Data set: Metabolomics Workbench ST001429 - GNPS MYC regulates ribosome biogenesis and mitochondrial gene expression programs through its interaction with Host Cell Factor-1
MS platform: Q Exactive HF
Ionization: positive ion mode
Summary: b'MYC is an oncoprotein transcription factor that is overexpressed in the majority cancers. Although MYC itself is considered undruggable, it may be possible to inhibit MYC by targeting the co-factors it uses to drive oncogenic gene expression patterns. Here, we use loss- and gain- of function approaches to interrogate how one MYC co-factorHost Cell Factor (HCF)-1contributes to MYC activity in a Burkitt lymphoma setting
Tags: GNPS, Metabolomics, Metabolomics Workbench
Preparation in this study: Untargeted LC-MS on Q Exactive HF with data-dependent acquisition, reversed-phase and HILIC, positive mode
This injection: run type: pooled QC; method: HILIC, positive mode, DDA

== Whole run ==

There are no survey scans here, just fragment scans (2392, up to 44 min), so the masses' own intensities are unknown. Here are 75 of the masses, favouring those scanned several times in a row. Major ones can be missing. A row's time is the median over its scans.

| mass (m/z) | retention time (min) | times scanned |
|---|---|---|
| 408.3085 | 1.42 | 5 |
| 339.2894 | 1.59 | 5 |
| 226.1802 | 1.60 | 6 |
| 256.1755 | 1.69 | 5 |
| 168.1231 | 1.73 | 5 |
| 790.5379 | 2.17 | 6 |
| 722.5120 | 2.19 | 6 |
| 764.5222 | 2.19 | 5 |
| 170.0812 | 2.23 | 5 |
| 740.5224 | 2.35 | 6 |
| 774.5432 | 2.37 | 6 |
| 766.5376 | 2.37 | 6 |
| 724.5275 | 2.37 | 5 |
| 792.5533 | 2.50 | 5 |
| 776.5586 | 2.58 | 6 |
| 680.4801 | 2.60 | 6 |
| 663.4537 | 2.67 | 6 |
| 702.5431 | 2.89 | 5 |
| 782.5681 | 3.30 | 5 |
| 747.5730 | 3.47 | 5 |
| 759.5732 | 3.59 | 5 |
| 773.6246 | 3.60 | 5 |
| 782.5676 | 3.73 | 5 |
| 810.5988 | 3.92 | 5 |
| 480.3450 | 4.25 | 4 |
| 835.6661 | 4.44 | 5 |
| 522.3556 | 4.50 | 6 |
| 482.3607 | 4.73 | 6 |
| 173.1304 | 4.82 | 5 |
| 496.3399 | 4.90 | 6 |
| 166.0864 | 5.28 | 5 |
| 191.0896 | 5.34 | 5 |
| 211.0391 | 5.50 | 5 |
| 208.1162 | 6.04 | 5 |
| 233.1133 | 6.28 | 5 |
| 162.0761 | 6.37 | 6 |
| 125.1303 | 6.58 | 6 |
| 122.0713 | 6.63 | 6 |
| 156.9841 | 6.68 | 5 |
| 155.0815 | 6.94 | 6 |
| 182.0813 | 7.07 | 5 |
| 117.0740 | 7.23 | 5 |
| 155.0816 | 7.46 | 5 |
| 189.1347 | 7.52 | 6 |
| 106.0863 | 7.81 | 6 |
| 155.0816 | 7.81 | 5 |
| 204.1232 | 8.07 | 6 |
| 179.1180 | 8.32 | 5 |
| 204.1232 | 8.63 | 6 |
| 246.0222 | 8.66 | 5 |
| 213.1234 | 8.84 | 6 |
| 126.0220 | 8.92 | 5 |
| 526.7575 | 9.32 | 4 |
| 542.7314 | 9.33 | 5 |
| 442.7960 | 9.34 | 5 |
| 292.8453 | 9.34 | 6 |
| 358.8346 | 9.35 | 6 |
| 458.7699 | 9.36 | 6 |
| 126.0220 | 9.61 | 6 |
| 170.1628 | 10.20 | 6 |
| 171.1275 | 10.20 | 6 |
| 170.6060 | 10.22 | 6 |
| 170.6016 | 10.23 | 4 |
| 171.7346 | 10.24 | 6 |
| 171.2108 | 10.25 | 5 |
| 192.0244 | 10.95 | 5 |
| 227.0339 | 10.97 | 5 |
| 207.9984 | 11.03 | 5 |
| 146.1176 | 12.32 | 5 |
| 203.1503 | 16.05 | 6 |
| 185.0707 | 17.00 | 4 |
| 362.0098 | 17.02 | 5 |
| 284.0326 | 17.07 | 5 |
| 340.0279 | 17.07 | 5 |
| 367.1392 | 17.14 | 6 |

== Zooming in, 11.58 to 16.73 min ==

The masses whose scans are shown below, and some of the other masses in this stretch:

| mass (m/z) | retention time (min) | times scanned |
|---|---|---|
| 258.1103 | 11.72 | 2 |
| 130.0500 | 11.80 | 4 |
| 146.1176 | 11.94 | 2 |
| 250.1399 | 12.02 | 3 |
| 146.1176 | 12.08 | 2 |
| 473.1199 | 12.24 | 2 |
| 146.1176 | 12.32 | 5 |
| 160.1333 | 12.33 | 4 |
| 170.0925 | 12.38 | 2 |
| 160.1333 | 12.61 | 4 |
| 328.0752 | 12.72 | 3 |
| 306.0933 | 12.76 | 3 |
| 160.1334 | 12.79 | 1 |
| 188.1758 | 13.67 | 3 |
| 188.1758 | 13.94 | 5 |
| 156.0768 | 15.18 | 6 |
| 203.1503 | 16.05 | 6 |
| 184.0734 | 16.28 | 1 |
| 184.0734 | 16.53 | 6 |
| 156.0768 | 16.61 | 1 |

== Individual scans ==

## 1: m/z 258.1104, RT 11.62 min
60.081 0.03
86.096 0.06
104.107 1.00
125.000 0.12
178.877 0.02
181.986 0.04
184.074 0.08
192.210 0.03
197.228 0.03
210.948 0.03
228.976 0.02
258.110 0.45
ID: Glycero-3-phosphocholine, C8H20NO6P, [M+H]+, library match (level 2). SMILES C[N+](C)(C)CCOP(=O)([O-])OCC(O)CO. Compound class: Glycerophospholipids.
Peak assignments:
m/z 60.081 C3H10N+
m/z 86.096 C5H12N+
m/z 104.107 C5H14NO+
m/z 125.000 C2H6O4P+
m/z 184.074 C5H15NO4P+ loss of C3H6O2
m/z 258.110 C8H21NO6P+ (precursor)

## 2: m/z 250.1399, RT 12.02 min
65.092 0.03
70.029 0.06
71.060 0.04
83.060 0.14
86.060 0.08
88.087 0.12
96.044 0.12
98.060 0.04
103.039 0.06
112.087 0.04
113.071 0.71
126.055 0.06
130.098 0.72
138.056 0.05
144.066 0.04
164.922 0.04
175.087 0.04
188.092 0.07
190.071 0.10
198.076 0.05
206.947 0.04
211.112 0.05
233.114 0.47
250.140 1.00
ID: Ion C9H20N3O5+, likely [M+H]+ of C9H19N3O5; structure open.
Peak assignments:
m/z 70.029 C3H4NO+
m/z 71.060 C3H7N2+
m/z 83.060 C4H7N2+
m/z 86.060 C4H8NO+
m/z 88.087 C3H10N3+
m/z 96.044 C5H6NO+
m/z 98.060 C5H8NO+
m/z 103.039 C4H7O3+
m/z 112.087 C5H10N3+
m/z 113.071 C5H9N2O+
m/z 126.055 C6H8NO2+
m/z 130.098 C5H12N3O+
m/z 138.056 C7H8NO2+
m/z 144.066 C6H10NO3+
m/z 188.092 C8H14NO4+ loss of CH6N2O
m/z 190.071 C7H12NO5+ loss of C2H8N2
m/z 233.114 C9H17N2O5+ loss of NH3
m/z 250.140 C9H20N3O5+ (precursor)

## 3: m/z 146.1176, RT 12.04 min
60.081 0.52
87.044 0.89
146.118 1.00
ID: Ion formula C7H16NO2+; adduct and structure open.
Peak assignments:
m/z 60.081 C3H10N+ loss of C4H6O2
m/z 87.044 C4H7O2+ loss of C3H9N
m/z 146.118 C7H16NO2+ (precursor)
Structure candidates for C7H16NO2 [M]+, most likely first:
41% Deoxycarnitine, C[N+](C)(C)CCCC(=O)O
32% Acetylcholine, CC(=O)OCC[N+](C)(C)C
27% something else

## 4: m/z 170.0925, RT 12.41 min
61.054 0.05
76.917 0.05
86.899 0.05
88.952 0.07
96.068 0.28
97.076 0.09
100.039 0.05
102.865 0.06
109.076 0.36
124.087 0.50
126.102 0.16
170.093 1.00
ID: [M+H]+ of 3-methylhistidine (C7H11N3O2); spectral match. Cn1cncc1CC(N)C(=O)O The isomer 1-Methyl-L-histidine (Cn1cnc(CC(N)C(=O)O)c1) fits about as well. Class: Organic acids and derivatives / Carboxylic acids and derivatives.
Peak assignments:
m/z 97.076 C5H9N2+ loss of C2H3NO2
m/z 109.076 C6H9N2+ loss of CH3NO2
m/z 124.087 C6H10N3+ loss of CH2O2
m/z 126.102 C6H12N3+ loss of CO2
m/z 170.093 C7H12N3O2+ (precursor)

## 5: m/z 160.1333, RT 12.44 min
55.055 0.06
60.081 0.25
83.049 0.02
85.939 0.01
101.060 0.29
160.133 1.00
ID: Ion formula C8H18NO2+; adduct and structure open.
Peak assignments:
m/z 55.055 C4H7+
m/z 60.081 C3H10N+
m/z 83.049 C5H7O+
m/z 101.060 C5H9O2+ loss of C3H9N
m/z 160.133 C8H18NO2+ (precursor)

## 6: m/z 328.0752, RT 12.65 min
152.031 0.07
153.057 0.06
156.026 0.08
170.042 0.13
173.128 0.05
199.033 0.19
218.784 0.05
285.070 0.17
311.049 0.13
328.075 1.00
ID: Ion C10H15N3NaO8+, likely [M+Na]+ of C10H15N3O8; structure open.
Peak assignments:
m/z 170.042 C5H9NNaO4+
m/z 199.033 C5H8N2NaO5+
m/z 285.070 C9H14N2NaO7+ loss of HNCO
m/z 311.049 C10H12N2NaO8+ loss of NH3
m/z 328.075 C10H15N3NaO8+ (precursor)
Structure candidates for C10H15N3O8 [M+Na]+, most likely first:
23% NC(=O)NC(CC(=O)O)C(=O)NC(CCC(=O)O)C(=O)O (in silico)
77% something else

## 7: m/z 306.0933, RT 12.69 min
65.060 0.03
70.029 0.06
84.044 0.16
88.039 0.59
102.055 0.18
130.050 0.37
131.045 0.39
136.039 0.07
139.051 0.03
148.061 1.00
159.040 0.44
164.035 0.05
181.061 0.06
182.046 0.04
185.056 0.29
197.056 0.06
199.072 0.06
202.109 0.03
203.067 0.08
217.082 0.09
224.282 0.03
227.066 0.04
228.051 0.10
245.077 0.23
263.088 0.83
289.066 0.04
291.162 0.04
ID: Appears at about the same time as scan 6, and the two masses fit one molecule, C10H15N3O8, as [M+Na]+ there and [M+H]+ here. The ion is then C10H16N3O8+.
Peak assignments:
m/z 70.029 C3H4NO+
m/z 84.044 C4H6NO+
m/z 88.039 C3H6NO2+
m/z 102.055 C4H8NO2+
m/z 130.050 C5H8NO3+
m/z 131.045 C4H7N2O3+
m/z 136.039 C7H6NO2+
m/z 148.061 C5H10NO4+
m/z 159.040 C5H7N2O4+
m/z 164.035 C8H6NO3+
m/z 181.061 C8H9N2O3+
m/z 182.046 C8H8NO4+
m/z 185.056 C7H9N2O4+
m/z 197.056 C8H9N2O4+
m/z 199.072 C8H11N2O4+
m/z 203.067 C7H11N2O5+
m/z 217.082 C8H13N2O5+ loss of C2H3NO3
m/z 228.051 C9H10NO6+ loss of CH6N2O2
m/z 245.077 C9H13N2O6+ loss of CH3NO2
m/z 263.088 C9H15N2O7+ loss of HNCO
Structure candidates for C10H15N3O8 [M+H]+, most likely first:
23% NC(=O)NC(CC(=O)O)C(=O)NC(CCC(=O)O)C(=O)O (in silico)
77% something else

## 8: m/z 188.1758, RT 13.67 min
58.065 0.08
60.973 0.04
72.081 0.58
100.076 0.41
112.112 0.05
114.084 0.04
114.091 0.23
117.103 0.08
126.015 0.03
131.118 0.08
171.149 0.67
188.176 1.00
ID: Best structure, with high confidence: N8-Acetylspermidine, CC(=O)NCCCCNCCCN (C9H21N3O, [M+H]+). Likely class: Carboximidic acids and derivatives.
Peak assignments:
m/z 58.065 C3H8N+
m/z 72.081 C4H10N+
m/z 100.076 C5H10NO+ loss of C4H12N2
m/z 112.112 C7H14N+ loss of C2H8N2O
m/z 114.091 C6H12NO+ loss of C3H10N2
m/z 117.103 C5H13N2O+ loss of C4H9N
m/z 131.118 C6H15N2O+ loss of C3H7N
m/z 171.149 C9H19N2O+ loss of NH3
m/z 188.176 C9H22N3O+ (precursor)
Structure candidates for C9H21N3O [M+H]+, most likely first:
95% N8-Acetylspermidine, CC(=O)NCCCCNCCCN
5% something else

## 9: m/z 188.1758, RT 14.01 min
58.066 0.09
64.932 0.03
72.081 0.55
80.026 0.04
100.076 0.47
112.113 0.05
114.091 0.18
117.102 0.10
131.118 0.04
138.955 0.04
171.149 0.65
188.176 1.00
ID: Best structure, with high confidence: N8-Acetylspermidine, CC(=O)NCCCCNCCCN (C9H21N3O, [M+H]+). Likely class: Carboximidic acids and derivatives.
Peak assignments:
m/z 58.066 C3H8N+
m/z 72.081 C4H10N+
m/z 100.076 C5H10NO+ loss of C4H12N2
m/z 112.113 C7H14N+ loss of C2H8N2O
m/z 114.091 C6H12NO+ loss of C3H10N2
m/z 117.102 C5H13N2O+ loss of C4H9N
m/z 131.118 C6H15N2O+ loss of C3H7N
m/z 171.149 C9H19N2O+ loss of NH3
m/z 188.176 C9H22N3O+ (precursor)
Structure candidates for C9H21N3O [M+H]+, most likely first:
94% N8-Acetylspermidine, CC(=O)NCCCCNCCCN
6% something else

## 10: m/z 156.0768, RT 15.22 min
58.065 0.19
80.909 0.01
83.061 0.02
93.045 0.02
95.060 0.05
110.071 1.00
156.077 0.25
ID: Best structure, with high confidence: histidine, NC(Cc1c[nH]cn1)C(=O)O (C6H9N3O2, [M+H]+). Likely class: Carboxylic acids and derivatives.
Peak assignments:
m/z 58.065 C3H8N+ loss of C3H2N2O2
m/z 95.060 C5H7N2+ loss of CH3NO2
m/z 110.071 C5H8N3+ histidine immonium
m/z 156.077 C6H10N3O2+ (precursor)
Structure candidates for C6H9N3O2 [M+H]+, most likely first:
90% histidine, NC(Cc1c[nH]cn1)C(=O)O
10% something else

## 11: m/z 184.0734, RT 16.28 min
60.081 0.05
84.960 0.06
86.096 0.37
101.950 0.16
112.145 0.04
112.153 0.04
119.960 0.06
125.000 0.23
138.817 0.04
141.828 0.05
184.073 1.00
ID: Ion formula C5H15NO4P+; adduct and structure open.
Peak assignments:
m/z 60.081 C3H10N+
m/z 86.096 C5H12N+ loss of H3PO4
m/z 125.000 C2H6O4P+ loss of C3H9N
m/z 184.073 C5H15NO4P+ (precursor)
Structure candidates for C5H14NO4P [M]+, most likely first:
47% Phosphocholine, C[N+](C)(C)CCOP(=O)([O-])O
53% something else

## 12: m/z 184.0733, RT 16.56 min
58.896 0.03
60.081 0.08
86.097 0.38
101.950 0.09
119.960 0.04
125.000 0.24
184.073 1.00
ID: Ion formula C5H15NO4P+; adduct and structure open.
Peak assignments:
m/z 60.081 C3H10N+
m/z 86.097 C5H12N+ loss of H3PO4
m/z 125.000 C2H6O4P+ loss of C3H9N
m/z 184.073 C5H15NO4P+ (precursor)
Structure candidates for C5H14NO4P [M]+, most likely first:
48% Phosphocholine, C[N+](C)(C)CCOP(=O)([O-])O
52% something else

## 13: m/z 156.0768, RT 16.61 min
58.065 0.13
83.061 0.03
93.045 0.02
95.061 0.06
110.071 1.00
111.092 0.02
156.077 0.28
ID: Best structure, with high confidence: histidine, NC(Cc1c[nH]cn1)C(=O)O (C6H9N3O2, [M+H]+). Likely class: Carboxylic acids and derivatives.
Peak assignments:
m/z 58.065 C3H8N+ loss of C3H2N2O2
m/z 95.061 C5H7N2+ loss of CH3NO2
m/z 110.071 C5H8N3+ histidine immonium
m/z 156.077 C6H10N3O2+ (precursor)
Structure candidates for C6H9N3O2 [M+H]+, most likely first:
90% histidine, NC(Cc1c[nH]cn1)C(=O)O
10% something else

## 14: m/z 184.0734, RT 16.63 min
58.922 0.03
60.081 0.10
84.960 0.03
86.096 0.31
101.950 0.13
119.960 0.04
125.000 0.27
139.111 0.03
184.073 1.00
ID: Ion formula C5H15NO4P+; adduct and structure open.
Peak assignments:
m/z 60.081 C3H10N+
m/z 86.096 C5H12N+ loss of H3PO4
m/z 125.000 C2H6O4P+ loss of C3H9N
m/z 184.073 C5H15NO4P+ (precursor)
Structure candidates for C5H14NO4P [M]+, most likely first:
48% Phosphocholine, C[N+](C)(C)CCOP(=O)([O-])O
52% something else

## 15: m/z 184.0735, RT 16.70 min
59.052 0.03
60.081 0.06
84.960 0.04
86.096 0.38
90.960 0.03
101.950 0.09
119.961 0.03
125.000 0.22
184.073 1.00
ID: Ion formula C5H15NO4P+; adduct and structure open.
Peak assignments:
m/z 60.081 C3H10N+
m/z 86.096 C5H12N+ loss of H3PO4
m/z 125.000 C2H6O4P+ loss of C3H9N
m/z 184.073 C5H15NO4P+ (precursor)
Structure candidates for C5H14NO4P [M]+, most likely first:
48% Phosphocholine, C[N+](C)(C)CCOP(=O)([O-])O
52% something else

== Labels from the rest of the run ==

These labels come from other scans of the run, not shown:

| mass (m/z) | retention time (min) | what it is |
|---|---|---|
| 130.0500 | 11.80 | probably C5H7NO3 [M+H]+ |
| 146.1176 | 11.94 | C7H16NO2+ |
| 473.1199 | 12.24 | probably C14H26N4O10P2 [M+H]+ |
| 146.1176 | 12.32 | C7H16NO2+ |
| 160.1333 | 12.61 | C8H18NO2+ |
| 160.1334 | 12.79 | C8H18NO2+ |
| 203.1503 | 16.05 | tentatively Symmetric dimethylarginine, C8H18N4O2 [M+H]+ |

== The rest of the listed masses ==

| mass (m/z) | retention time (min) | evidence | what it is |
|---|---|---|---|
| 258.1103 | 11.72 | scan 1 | putatively Glycero-3-phosphocholine, C8H20NO6P [M+H]+ |
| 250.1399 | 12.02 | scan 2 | probably C9H19N3O5 [M+H]+ |
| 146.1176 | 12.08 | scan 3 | C7H16NO2+ |
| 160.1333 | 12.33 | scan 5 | C8H18NO2+ |
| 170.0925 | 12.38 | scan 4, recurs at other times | putatively 3-methylhistidine or an isomer, C7H11N3O2 [M+H]+ (perhaps background, or a peak's tail) |
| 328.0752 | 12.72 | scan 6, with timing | probably [M+Na]+ of the molecule that gives 306.0933 (C10H15N3O8) |
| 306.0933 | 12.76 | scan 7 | probably C10H15N3O8 [M+H]+ |
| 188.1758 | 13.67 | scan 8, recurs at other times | N8-Acetylspermidine, C9H21N3O [M+H]+ (perhaps background, or a peak's tail) |
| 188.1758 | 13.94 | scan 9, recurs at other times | N8-Acetylspermidine, C9H21N3O [M+H]+ (perhaps background, or a peak's tail) |
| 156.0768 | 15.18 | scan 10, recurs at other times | histidine, C6H9N3O2 [M+H]+ (perhaps background, or a peak's tail) |
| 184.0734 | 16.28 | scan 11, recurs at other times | C5H15NO4P+ (perhaps background, or a peak's tail) |
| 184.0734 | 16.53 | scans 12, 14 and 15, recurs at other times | C5H15NO4P+ (perhaps background, or a peak's tail) |
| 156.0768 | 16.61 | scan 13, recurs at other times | histidine, C6H9N3O2 [M+H]+ (perhaps background, or a peak's tail) |

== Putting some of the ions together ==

- At 12.76 min, 2 masses probably come from one molecule, C10H15N3O8: 306.0933 [M+H]+ and 328.0752 [M+Na]+.